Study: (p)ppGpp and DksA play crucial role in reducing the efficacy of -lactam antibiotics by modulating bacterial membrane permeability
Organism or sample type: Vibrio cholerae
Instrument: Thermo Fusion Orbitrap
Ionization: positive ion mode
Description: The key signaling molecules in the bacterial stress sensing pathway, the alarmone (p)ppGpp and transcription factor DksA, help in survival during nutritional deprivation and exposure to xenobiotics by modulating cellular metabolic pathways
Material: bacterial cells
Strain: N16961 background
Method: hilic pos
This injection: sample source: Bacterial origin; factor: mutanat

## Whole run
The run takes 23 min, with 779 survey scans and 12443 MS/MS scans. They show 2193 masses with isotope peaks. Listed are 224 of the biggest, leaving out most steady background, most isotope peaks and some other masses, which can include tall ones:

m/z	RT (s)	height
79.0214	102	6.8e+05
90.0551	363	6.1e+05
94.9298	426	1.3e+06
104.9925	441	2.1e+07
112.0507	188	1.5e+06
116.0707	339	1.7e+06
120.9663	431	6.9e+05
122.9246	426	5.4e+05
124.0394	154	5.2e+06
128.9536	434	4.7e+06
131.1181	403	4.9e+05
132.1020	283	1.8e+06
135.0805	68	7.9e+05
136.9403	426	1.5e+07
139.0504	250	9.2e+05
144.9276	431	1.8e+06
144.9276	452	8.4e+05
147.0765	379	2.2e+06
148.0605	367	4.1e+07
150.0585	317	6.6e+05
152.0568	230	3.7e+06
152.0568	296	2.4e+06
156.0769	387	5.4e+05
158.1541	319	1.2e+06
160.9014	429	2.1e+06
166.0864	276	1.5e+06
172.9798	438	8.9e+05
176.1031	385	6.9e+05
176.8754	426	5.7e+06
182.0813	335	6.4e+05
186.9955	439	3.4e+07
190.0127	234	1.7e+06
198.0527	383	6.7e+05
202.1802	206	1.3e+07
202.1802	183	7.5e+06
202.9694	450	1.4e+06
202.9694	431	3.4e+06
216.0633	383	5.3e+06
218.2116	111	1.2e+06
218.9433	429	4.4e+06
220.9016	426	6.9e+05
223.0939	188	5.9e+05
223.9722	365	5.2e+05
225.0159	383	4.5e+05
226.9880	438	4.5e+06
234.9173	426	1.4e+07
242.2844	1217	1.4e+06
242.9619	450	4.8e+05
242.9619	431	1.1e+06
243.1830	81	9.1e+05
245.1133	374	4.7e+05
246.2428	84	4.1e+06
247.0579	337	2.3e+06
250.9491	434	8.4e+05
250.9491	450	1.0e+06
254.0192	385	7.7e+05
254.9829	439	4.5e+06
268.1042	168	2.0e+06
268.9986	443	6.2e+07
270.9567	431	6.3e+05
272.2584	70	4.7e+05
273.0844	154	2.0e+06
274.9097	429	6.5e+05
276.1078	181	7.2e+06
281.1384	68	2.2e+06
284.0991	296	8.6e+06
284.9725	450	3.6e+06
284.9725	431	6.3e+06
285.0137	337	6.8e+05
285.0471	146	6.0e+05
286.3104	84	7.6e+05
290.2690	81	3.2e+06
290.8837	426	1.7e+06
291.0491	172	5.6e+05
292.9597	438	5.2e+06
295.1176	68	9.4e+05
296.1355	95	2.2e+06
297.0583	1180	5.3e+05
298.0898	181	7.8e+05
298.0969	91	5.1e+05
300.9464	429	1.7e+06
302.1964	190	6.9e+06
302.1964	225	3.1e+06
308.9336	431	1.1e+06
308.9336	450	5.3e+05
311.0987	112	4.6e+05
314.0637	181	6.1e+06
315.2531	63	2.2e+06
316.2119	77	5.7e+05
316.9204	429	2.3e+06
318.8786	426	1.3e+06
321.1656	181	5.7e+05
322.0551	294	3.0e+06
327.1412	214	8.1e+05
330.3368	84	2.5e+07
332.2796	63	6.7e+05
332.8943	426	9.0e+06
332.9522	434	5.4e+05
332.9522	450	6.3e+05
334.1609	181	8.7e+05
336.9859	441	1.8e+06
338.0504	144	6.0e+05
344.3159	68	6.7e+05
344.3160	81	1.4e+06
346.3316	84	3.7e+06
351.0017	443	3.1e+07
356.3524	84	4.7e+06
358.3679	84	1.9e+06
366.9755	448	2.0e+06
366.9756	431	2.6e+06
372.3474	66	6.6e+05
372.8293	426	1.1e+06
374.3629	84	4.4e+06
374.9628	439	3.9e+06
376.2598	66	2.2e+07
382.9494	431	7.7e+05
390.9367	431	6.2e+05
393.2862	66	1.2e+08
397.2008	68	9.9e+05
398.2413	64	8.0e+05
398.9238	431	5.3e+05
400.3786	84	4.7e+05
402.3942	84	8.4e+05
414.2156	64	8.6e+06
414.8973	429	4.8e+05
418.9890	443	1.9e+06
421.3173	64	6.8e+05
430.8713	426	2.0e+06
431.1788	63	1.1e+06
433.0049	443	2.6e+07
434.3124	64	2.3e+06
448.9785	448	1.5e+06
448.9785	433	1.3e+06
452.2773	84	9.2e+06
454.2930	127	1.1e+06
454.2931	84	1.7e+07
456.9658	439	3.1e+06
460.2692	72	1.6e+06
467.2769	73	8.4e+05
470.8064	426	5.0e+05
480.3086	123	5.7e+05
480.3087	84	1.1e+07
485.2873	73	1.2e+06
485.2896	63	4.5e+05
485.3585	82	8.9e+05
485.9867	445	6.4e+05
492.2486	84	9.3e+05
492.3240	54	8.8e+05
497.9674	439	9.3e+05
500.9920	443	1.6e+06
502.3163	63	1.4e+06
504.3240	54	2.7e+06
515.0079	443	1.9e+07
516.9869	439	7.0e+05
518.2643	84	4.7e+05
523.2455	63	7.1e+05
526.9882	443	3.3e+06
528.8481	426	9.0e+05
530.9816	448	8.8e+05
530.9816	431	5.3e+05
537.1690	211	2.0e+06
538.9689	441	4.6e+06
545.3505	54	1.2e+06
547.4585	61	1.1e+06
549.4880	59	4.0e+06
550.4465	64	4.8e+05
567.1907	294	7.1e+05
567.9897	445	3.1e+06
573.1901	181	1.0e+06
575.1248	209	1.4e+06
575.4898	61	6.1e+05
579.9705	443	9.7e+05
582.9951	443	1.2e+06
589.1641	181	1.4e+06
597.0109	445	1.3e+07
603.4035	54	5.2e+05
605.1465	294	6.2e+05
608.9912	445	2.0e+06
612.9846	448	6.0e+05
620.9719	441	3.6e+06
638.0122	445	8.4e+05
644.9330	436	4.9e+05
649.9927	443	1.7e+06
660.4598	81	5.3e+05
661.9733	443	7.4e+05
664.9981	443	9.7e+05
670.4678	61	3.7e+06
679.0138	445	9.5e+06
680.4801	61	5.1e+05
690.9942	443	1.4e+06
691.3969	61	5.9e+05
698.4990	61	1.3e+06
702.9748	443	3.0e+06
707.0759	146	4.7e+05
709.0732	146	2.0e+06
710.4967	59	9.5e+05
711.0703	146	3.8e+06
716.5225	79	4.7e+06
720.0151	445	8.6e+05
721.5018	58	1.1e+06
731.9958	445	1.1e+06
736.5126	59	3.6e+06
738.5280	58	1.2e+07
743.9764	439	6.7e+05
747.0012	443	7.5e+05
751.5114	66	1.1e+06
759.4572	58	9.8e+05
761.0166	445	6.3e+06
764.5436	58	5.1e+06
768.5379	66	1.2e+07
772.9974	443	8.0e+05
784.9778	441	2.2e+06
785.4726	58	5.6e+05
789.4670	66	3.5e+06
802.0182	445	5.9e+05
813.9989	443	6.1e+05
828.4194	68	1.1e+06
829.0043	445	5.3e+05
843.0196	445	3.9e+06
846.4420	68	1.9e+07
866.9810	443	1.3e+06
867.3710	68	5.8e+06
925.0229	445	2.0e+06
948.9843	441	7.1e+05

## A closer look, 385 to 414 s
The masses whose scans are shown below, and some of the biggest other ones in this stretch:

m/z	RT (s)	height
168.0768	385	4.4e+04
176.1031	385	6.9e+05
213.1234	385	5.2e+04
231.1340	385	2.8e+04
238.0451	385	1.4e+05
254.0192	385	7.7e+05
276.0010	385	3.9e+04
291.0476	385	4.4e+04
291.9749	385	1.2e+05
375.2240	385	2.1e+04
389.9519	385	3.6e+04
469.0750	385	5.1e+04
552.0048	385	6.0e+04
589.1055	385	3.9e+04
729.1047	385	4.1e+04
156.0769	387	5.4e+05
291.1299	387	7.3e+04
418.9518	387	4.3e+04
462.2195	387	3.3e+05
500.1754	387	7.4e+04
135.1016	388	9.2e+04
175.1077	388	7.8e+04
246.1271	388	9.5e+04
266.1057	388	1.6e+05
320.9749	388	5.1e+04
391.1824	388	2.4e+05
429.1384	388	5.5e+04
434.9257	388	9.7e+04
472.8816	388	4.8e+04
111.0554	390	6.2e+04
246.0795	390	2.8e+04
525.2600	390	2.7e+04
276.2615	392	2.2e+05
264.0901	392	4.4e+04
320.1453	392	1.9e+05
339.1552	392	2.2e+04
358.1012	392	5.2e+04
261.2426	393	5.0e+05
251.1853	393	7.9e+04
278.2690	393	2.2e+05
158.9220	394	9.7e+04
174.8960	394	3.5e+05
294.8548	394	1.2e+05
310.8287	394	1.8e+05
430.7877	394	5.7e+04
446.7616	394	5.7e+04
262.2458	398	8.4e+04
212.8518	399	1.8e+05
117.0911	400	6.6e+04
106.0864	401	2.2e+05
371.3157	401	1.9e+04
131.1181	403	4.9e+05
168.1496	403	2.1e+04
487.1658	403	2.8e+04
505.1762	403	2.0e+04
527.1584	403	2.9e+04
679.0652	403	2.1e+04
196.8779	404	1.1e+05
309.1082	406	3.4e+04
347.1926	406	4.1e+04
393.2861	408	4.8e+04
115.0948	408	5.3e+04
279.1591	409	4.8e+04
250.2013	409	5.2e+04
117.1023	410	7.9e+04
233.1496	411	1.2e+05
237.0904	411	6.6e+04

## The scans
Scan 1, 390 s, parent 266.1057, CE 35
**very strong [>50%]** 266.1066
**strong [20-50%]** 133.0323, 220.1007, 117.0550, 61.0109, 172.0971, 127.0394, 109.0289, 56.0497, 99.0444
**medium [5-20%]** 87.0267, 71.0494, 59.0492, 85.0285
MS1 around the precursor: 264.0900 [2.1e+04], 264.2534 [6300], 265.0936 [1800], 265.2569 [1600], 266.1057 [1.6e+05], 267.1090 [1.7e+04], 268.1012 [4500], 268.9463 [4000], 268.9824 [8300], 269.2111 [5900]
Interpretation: Likely formula C10H19NO5S ([M+H]+, ion C10H20NO5S+). Likely class: Carboxylic acids and derivatives.
Fragment ions:
- 266.1066 = C10H20NO5S+ precursor
- 220.1007 = C9H18NO3S+ (loss of CH2O2)
- 172.0971 = C8H14NO3+ (loss of C2H6O2S)
- 133.0323 = C5H9O2S+
- 127.0394 = C6H7O3+
- 117.0550 = C5H9O3+
- 109.0289 = C6H5O2+
- 99.0444 = C5H7O2+
- 87.0267 = C4H7S+
- 85.0285 = C4H5O2+
- 71.0494 = C4H7O+
- 61.0109 = C2H5S+
- 59.0492 = C3H7O+
- 56.0497 = C3H6N+

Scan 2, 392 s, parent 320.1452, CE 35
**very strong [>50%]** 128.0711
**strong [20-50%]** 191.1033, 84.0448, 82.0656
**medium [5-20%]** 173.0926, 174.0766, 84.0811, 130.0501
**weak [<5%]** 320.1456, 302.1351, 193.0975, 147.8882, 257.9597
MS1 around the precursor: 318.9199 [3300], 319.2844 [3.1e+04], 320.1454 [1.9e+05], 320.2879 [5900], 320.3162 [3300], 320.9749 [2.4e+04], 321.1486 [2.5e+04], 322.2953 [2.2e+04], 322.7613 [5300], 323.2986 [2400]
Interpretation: Composition C12H22N3O7+; not identified further.
Fragment ions:
- 320.1456 = C12H22N3O7+ precursor
- 191.1033 = C7H15N2O4+
- 174.0766 = C7H12NO4+
- 173.0926 = C7H13N2O3+
- 130.0501 = C5H8NO3+
- 128.0711 = C6H10NO2+
- 84.0811 = C5H10N+
- 84.0448 = C4H6NO+
- 82.0656 = C5H8N+

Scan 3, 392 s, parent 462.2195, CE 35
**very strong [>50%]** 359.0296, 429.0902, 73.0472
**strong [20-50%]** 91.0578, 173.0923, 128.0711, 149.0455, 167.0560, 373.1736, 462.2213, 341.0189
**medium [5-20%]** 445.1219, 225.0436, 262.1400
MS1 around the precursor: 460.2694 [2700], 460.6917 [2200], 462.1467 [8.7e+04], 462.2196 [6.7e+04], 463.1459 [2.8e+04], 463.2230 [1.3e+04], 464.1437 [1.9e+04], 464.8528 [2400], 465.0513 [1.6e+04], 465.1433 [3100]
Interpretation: Reads as siloxane background ion. The spectrum may be mixed.

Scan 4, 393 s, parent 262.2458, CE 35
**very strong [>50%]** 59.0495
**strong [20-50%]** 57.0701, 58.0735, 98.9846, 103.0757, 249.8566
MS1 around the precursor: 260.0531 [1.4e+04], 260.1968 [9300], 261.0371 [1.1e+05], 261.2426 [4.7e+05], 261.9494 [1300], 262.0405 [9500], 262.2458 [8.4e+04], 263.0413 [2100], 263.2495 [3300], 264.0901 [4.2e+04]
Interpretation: [M+H]+ of C15H32O3; a weak lead is 1-[2-(2-methoxyethoxy)ethoxy]decane, CCCCCCCCCCOCCOCCOC or something close to it. Likely class: Organooxygen compounds. The selected precursor is its M+1 isotope peak.

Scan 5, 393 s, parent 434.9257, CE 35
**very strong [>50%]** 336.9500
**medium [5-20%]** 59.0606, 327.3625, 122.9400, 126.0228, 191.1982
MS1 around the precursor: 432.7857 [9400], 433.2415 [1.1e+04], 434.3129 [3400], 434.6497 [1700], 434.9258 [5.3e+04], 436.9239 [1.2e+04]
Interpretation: Reads as inorganic or metal-containing ion. This scan alone may not settle the call.

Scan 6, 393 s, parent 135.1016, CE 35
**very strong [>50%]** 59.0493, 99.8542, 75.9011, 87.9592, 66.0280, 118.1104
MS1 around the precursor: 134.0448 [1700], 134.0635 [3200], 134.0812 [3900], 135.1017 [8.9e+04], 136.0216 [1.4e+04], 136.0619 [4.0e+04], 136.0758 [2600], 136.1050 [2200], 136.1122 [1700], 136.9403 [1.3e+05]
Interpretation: Likely formula C6H14O3 ([M+H]+, ion C6H15O3+). Much of the strong signal is not assigned to this ion.

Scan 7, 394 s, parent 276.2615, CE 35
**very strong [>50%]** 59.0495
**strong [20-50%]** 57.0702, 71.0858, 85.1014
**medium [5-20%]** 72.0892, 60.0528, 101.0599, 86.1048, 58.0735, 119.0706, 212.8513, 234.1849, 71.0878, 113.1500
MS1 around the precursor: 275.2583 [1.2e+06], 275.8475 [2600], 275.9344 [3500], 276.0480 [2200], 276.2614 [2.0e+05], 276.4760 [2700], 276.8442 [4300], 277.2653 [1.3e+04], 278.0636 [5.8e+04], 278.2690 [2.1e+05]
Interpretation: Likely formula C16H34O3 ([M+H]+, ion C16H35O3+). The selected precursor is its M+1 isotope peak.

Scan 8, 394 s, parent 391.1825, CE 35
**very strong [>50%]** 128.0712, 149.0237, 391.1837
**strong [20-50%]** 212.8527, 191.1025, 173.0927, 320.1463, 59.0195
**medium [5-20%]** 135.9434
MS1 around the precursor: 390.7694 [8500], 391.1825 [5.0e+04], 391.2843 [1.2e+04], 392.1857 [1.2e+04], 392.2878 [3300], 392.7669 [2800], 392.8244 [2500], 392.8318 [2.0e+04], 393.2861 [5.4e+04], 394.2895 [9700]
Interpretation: Likely formula C15H26N4O8 ([M+H]+, ion C15H27N4O8+).
Fragment ions:
- 391.1837 = C15H27N4O8+ precursor
- 320.1463 = C12H22N3O7+ (loss of C3H5NO)
- 191.1025 = C7H15N2O4+
- 173.0927 = C7H13N2O3+
- 149.0237 = C8H5O3+
- 128.0712 = C6H10NO2+
Ranked candidates for C15H26N4O8 [M+H]+:
- alanyl-gamma-glutamyl-meso-diaminopimelic acid, CC(N)C(=O)NC(CCC(=O)NC(CCCC(N)C(=O)O)C(=O)O)C(=O)O (0.43)
- CC(N)C(=O)NC(CCC(=O)O)C(=O)NC(CCCC(N)C(=O)O)C(=O)O (0.06)
- none of these (0.51)

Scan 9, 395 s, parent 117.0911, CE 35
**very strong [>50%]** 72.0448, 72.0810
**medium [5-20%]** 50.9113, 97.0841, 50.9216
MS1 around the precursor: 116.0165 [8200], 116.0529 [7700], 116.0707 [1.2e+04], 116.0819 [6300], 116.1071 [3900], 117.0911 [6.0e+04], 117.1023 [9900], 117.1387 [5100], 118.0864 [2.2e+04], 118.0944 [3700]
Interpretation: Composition C6H13O2+; not identified further. May be an in-source fragment. Much of the strong signal is not assigned to this ion.

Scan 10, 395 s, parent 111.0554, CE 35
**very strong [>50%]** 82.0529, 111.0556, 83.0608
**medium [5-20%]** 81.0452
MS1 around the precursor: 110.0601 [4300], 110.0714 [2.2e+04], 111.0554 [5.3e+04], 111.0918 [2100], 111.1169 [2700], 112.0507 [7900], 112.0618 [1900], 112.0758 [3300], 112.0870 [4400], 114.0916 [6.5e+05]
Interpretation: [M+H]+ of C5H6N2O, probably Imidazole-4-acetaldehyde, O=CCc1c[nH]cn1. Likely class: Azoles.
Fragment ions:
- 111.0556 = C5H7N2O+ precursor
- 83.0608 = C4H7N2+ (loss of CO)
- 81.0452 = C4H5N2+ (loss of CH2O)
Ranked candidates for C5H6N2O [M+H]+:
- Imidazole-4-acetaldehyde, O=CCc1c[nH]cn1 (0.82)
- none of these (0.18)

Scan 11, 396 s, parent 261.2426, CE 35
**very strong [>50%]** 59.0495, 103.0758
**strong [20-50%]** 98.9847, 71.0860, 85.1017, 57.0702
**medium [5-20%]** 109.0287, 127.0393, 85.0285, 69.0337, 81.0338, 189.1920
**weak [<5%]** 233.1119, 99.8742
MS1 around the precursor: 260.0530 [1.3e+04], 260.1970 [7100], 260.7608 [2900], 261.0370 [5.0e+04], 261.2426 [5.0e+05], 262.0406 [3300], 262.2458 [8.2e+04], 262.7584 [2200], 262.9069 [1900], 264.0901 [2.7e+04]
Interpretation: [M+H]+ of C15H32O3; a weak lead is 1-[2-(2-methoxyethoxy)ethoxy]decane, CCCCCCCCCCOCCOCCOC or something close to it.
Fragment ions:
- 103.0758 = C5H11O2+
- 85.1017 = C6H13+
- 71.0860 = C5H11+
- 69.0337 = C4H5O+
- 59.0495 = C3H7O+
- 57.0702 = C4H9+

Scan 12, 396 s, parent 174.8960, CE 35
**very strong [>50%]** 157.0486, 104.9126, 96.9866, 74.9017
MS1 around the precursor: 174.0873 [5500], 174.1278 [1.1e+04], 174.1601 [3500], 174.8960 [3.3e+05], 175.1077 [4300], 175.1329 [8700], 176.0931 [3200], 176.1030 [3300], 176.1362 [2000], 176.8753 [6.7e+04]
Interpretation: Reads as inorganic or metal-containing ion.

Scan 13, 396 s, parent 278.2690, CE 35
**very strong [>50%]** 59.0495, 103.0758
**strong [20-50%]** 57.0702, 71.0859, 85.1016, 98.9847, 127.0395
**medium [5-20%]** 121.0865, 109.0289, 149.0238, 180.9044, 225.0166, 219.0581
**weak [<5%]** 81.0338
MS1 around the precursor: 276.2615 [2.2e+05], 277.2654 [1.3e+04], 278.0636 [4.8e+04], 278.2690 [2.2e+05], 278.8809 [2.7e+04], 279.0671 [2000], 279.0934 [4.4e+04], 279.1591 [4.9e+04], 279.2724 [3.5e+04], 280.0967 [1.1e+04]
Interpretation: [M+NH4]+ of C15H32O3; a weak lead is 1-[2-(2-methoxyethoxy)ethoxy]decane, CCCCCCCCCCOCCOCCOC or something close to it. Likely class: Organooxygen compounds.
Fragment ions:
- 121.0865 = C5H13O3+
- 103.0758 = C5H11O2+
- 85.1016 = C6H13+
- 71.0859 = C5H11+
- 59.0495 = C3H7O+
- 57.0702 = C4H9+

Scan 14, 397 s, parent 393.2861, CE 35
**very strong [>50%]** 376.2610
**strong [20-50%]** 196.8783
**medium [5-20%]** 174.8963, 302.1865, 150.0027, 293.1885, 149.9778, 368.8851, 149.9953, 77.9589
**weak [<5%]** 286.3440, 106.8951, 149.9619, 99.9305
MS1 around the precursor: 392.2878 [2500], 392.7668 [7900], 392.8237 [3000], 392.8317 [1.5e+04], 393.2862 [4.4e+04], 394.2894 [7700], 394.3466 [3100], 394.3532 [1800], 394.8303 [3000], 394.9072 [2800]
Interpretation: Best ion formula, uncertain: C21H37N4O3+. This scan alone may not settle the call.
Fragment ions:
- 376.2610 = C21H34N3O3+ (loss of NH3)

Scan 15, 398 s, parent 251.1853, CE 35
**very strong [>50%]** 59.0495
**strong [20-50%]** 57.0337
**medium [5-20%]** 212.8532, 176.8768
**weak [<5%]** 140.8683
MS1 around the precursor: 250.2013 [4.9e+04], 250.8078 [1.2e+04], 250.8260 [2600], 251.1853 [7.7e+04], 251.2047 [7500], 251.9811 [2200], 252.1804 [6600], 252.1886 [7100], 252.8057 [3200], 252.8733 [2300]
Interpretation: Tentatively Tetrapropylene glycol, CC(O)COC(C)COC(C)COC(C)CO (C12H26O5, [M+H]+).
Fragment ions:
- 59.0495 = C3H7O+
- 57.0337 = C3H5O+
Ranked candidates for C12H26O5 [M+H]+:
- Tetrapropylene glycol, CC(O)COC(C)COC(C)COC(C)CO (0.53)
- CC(O)COC(C)COCC(C)OCC(C)O (0.06)
- 1-[2-[2-(2-hydroxypropoxy)propoxy]propoxy]propan-2-ol, CC(O)COCC(C)OCC(C)OCC(C)O (0.05)
- CC(O)COCC(C)OC(C)COCC(C)O (0.05)
- 3-[3-[3-(3-hydroxypropoxy)propoxy]propoxy]propan-1-ol, OCCCOCCCOCCCOCCCO (0.05)
- none of these (0.26)

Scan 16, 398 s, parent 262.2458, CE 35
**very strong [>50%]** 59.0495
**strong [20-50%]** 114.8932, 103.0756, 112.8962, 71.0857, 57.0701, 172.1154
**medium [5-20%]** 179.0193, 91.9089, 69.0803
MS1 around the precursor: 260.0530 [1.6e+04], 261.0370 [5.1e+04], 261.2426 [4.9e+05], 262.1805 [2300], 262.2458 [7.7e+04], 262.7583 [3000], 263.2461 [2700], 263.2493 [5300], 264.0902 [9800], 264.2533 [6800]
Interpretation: [M+H]+ of C15H32O3; a weak lead is 1-[2-(2-methoxyethoxy)ethoxy]decane, CCCCCCCCCCOCCOCCOC or something close to it. The selected precursor is its M+1 isotope peak.

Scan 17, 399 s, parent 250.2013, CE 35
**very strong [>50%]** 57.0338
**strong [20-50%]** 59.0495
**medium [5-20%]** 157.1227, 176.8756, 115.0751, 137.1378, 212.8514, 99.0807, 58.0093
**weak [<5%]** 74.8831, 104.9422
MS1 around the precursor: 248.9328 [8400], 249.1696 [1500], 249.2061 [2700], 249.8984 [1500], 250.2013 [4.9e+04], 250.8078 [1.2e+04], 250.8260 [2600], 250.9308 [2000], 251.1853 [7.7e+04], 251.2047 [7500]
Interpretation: Best ion formula, uncertain: C12H28NO4+.
Fragment ions:
- 157.1227 = C9H17O2+
- 115.0751 = C6H11O2+
- 99.0807 = C6H11O+
- 59.0495 = C3H7O+
- 57.0338 = C3H5O+
Ranked candidates for C12H24O4 [M+NH4]+:
- C=CCOCC(C)OCC(C)OCC(C)O (0.31)
- 2-[2-(2-prop-2-enoxypropoxy)propoxy]propan-1-ol, C=CCOC(C)COC(C)COC(C)CO (0.05)
- none of these (0.64)

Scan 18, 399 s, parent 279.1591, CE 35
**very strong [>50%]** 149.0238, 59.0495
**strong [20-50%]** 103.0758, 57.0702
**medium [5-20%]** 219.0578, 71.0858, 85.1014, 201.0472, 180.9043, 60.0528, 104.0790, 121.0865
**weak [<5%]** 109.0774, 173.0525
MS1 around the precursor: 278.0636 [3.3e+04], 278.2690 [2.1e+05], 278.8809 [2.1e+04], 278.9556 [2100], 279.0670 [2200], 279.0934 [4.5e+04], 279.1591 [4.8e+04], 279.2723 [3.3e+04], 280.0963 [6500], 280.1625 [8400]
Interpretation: Likely formula C16H22O4 ([M+H]+, ion C16H23O4+). The spectrum may be mixed.
Fragment ions:
- 149.0238 = C8H5O3+
- 121.0865 = C5H13O3+
- 103.0758 = C5H11O2+
- 85.1014 = C6H13+
- 71.0858 = C5H11+
- 59.0495 = C3H7O+
- 57.0702 = C4H9+
Ranked candidates for C16H22O4 [M+H]+:
- Octyl hydrogen phthalate, CCCCCCCCOC(=O)c1ccccc1C(=O)O (0.13)
- Dibutyl phthalate, CCCCOC(=O)c1ccccc1C(=O)OCCCC (0.06)
- Diisobutyl phthalate, CC(C)COC(=O)c1ccccc1C(=O)OCC(C)C (0.04)
- none of these (0.77)

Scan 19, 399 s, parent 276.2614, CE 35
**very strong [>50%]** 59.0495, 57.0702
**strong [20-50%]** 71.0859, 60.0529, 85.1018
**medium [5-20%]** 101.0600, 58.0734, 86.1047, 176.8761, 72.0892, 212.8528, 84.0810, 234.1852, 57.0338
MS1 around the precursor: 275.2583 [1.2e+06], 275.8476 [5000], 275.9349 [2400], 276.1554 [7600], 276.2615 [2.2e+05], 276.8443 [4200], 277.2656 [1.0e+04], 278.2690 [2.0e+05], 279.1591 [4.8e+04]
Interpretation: Likely formula C16H34O3 ([M+H]+, ion C16H35O3+). The selected precursor is its M+1 isotope peak.

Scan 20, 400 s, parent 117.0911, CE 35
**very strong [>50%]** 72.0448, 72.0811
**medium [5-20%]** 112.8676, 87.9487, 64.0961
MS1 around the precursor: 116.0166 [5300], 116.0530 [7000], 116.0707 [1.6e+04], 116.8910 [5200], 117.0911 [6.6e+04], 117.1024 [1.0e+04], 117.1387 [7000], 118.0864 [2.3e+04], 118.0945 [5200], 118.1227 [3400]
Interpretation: Composition C6H13O2+; not identified further. May be an in-source fragment. Much of the strong signal is not assigned to this ion.

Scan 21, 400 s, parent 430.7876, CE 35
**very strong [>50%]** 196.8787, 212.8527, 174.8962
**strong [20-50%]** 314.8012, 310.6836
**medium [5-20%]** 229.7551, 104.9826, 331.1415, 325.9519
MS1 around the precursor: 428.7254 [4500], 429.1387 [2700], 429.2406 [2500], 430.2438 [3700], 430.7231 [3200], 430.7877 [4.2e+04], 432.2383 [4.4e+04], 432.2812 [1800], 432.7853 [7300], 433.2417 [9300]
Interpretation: Reads as inorganic or metal-containing ion.

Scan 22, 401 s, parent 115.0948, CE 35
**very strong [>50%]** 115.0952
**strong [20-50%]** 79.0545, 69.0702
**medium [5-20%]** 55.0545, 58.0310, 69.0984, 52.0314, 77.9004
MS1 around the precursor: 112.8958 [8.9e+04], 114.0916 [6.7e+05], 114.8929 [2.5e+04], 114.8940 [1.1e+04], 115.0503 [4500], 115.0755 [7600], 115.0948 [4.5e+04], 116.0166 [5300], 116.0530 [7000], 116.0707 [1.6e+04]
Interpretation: Composition C6H12NO+; not identified further. The selected precursor is its M+1 isotope peak. The spectrum may be mixed.

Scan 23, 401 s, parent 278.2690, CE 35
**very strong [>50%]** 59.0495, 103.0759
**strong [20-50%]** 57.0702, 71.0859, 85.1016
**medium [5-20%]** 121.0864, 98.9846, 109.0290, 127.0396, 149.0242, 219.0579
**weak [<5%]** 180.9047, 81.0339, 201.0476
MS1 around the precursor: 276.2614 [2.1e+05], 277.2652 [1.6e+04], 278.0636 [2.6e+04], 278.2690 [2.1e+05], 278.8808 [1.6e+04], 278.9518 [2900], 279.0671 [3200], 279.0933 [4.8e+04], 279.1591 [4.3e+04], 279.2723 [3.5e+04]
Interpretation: [M+NH4]+ of C15H32O3; a weak lead is 1-[2-(2-methoxyethoxy)ethoxy]decane, CCCCCCCCCCOCCOCCOC or something close to it.
Fragment ions:
- 121.0864 = C5H13O3+
- 103.0759 = C5H11O2+
- 85.1016 = C6H13+
- 71.0859 = C5H11+
- 59.0495 = C3H7O+
- 57.0702 = C4H9+

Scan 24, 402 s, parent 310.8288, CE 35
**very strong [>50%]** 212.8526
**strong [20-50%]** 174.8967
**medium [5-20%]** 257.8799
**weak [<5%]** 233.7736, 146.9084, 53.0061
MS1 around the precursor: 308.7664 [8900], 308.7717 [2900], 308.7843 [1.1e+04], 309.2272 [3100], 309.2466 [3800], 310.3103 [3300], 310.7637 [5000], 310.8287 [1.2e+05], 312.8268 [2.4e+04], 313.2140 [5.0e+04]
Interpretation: Reads as inorganic or metal-containing ion.

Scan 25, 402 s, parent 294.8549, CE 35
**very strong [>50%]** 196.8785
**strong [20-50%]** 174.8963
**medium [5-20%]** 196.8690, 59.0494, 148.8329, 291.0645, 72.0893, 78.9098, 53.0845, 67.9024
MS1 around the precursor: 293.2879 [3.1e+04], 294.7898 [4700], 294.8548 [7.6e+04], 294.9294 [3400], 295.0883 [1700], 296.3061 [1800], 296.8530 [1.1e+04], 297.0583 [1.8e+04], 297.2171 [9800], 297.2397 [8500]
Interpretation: Reads as inorganic or metal-containing ion. This scan alone may not settle the call.

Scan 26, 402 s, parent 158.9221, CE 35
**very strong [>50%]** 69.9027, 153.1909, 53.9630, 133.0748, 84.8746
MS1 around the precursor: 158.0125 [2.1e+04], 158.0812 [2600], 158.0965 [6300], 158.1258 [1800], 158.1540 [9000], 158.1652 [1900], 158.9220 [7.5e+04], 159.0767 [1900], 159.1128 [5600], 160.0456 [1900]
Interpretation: Reads as inorganic or metal-containing ion.

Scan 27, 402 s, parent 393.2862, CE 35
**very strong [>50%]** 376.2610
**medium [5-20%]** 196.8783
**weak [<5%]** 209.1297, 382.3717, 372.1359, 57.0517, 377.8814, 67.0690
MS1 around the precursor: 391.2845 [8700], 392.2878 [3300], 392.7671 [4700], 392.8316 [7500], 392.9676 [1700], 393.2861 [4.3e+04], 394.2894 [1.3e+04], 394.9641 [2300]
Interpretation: Tentatively CC(C)(C)C(=O)Nc1cc(NC(=O)C(C)(C)C)cc(NC(=O)C(C)(C)C)c1 (C21H33N3O3, [M+NH4]+). This scan alone may not settle the call.
Fragment ions:
- 376.2610 = C21H34N3O3+ (loss of NH3)
- 209.1297 = C11H17N2O2+
Ranked candidates for C21H33N3O3 [M+NH4]+:
- CC(C)(C)C(=O)Nc1cc(NC(=O)C(C)(C)C)cc(NC(=O)C(C)(C)C)c1 (0.56)
- none of these (0.44)

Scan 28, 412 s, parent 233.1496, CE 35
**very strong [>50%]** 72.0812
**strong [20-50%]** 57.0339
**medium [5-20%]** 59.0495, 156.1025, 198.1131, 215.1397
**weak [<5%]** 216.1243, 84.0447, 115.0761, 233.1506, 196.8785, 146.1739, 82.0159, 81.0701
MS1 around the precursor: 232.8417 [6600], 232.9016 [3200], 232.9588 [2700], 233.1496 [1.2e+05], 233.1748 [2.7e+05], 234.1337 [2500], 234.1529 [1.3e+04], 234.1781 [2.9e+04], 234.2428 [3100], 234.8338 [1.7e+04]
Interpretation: Composition C10H21N2O4+; not identified further.
Fragment ions:
- 233.1506 = C10H21N2O4+ precursor
- 216.1243 = C10H18NO4+ (loss of NH3)
- 215.1397 = C10H19N2O3+ (loss of H2O)
- 198.1131 = C10H16NO3+ (loss of H2O + NH3)
- 156.1025 = C8H14NO2+ (loss of C2H7NO2)
- 84.0447 = C4H6NO+
- 72.0812 = C4H10N+
- 59.0495 = C3H7O+
- 57.0339 = C3H5O+

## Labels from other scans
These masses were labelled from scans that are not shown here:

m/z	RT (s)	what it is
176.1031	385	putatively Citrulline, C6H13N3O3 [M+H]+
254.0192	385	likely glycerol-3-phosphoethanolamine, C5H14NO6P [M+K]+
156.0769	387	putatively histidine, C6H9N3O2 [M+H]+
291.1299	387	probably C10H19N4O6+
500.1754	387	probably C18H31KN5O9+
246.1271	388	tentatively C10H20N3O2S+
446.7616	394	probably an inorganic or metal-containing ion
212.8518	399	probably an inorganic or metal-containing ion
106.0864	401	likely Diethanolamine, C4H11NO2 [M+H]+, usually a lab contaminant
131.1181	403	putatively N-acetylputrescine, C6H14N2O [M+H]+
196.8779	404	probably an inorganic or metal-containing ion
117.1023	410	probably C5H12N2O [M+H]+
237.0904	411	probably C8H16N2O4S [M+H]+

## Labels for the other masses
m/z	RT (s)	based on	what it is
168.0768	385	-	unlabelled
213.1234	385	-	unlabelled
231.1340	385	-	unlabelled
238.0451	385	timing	probably [M+Na]+ of the molecule that gives 254.0192 (likely glycerol-3-phosphoethanolamine)
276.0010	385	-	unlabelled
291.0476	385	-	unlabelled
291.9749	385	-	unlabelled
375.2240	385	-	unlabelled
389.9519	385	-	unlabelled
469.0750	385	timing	probably [2M+K]+ of the molecule that gives 254.0192 (likely glycerol-3-phosphoethanolamine)
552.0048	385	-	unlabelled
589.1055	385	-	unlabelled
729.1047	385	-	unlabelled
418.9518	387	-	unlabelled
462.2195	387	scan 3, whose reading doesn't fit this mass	unlabelled
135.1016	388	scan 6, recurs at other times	probably C6H14O3 [M+H]+ (the spectrum may be mixed) (perhaps background, or a peak's tail)
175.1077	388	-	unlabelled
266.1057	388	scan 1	probably C10H19NO5S [M+H]+
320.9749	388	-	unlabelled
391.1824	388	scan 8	probably C15H26N4O8 [M+H]+
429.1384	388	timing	probably [M+K]+ of the molecule that gives 391.1824 (C15H26N4O8)
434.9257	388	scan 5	probably an inorganic or metal-containing ion
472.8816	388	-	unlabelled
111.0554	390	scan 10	likely Imidazole-4-acetaldehyde, C5H6N2O [M+H]+
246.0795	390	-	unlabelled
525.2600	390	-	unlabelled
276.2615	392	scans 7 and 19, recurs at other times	perhaps an isotope peak of C16H35O3+ (perhaps background, or a peak's tail)
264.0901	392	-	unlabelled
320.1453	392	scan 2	C12H22N3O7+
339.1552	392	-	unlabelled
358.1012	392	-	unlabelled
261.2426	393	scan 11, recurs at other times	tentatively 1-[2-(2-methoxyethoxy)ethoxy]decane or an isomer, C15H32O3 [M+H]+, usually a lab contaminant (perhaps background, or a peak's tail)
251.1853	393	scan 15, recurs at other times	tentatively Tetrapropylene glycol, C12H26O5 [M+H]+, usually a lab contaminant (perhaps background, or a peak's tail)
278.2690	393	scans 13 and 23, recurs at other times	tentatively 1-[2-(2-methoxyethoxy)ethoxy]decane or an isomer, C15H32O3 [M+NH4]+, usually a lab contaminant (perhaps background, or a peak's tail)
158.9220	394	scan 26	probably an inorganic or metal-containing ion
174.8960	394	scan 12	probably an inorganic or metal-containing ion
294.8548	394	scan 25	probably an inorganic or metal-containing ion
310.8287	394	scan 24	probably an inorganic or metal-containing ion
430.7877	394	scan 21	probably an inorganic or metal-containing ion
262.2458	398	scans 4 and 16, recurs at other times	perhaps an isotope peak of C15H33O3+ (perhaps background, or a peak's tail)
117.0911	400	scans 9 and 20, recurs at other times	probably C6H13O2+ (the spectrum may be mixed) (perhaps background, or a peak's tail)
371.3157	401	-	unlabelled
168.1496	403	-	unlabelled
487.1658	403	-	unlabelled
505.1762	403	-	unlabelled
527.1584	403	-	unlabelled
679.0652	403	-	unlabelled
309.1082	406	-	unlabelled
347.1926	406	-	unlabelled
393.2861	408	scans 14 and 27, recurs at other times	tentatively CC(C)(C)C(=O)Nc1cc(NC(=O)C(C)(C)C)cc(NC(=O)C(C)(C)C)c1, C21H33N3O3 [M+NH4]+, usually a lab contaminant (perhaps background, or a peak's tail)
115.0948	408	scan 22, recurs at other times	perhaps an isotope peak of C6H12NO+ (perhaps background, or a peak's tail)
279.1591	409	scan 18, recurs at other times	probably C16H22O4 [M+H]+ (the spectrum may be mixed) (perhaps background, or a peak's tail)
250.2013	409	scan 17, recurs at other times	tentatively C12H28NO4+ (perhaps background, or a peak's tail)
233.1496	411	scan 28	C10H21N2O4+

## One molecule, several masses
- At 385 s, 3 masses probably come from one molecule, likely glycerol-3-phosphoethanolamine (C5H14NO6P): 254.0192 [M+K]+, 238.0451 [M+Na]+ and 469.0750 [2M+K]+.
- At 388 s, 2 masses probably come from one molecule, C15H26N4O8: 391.1824 [M+H]+ and 429.1384 [M+K]+.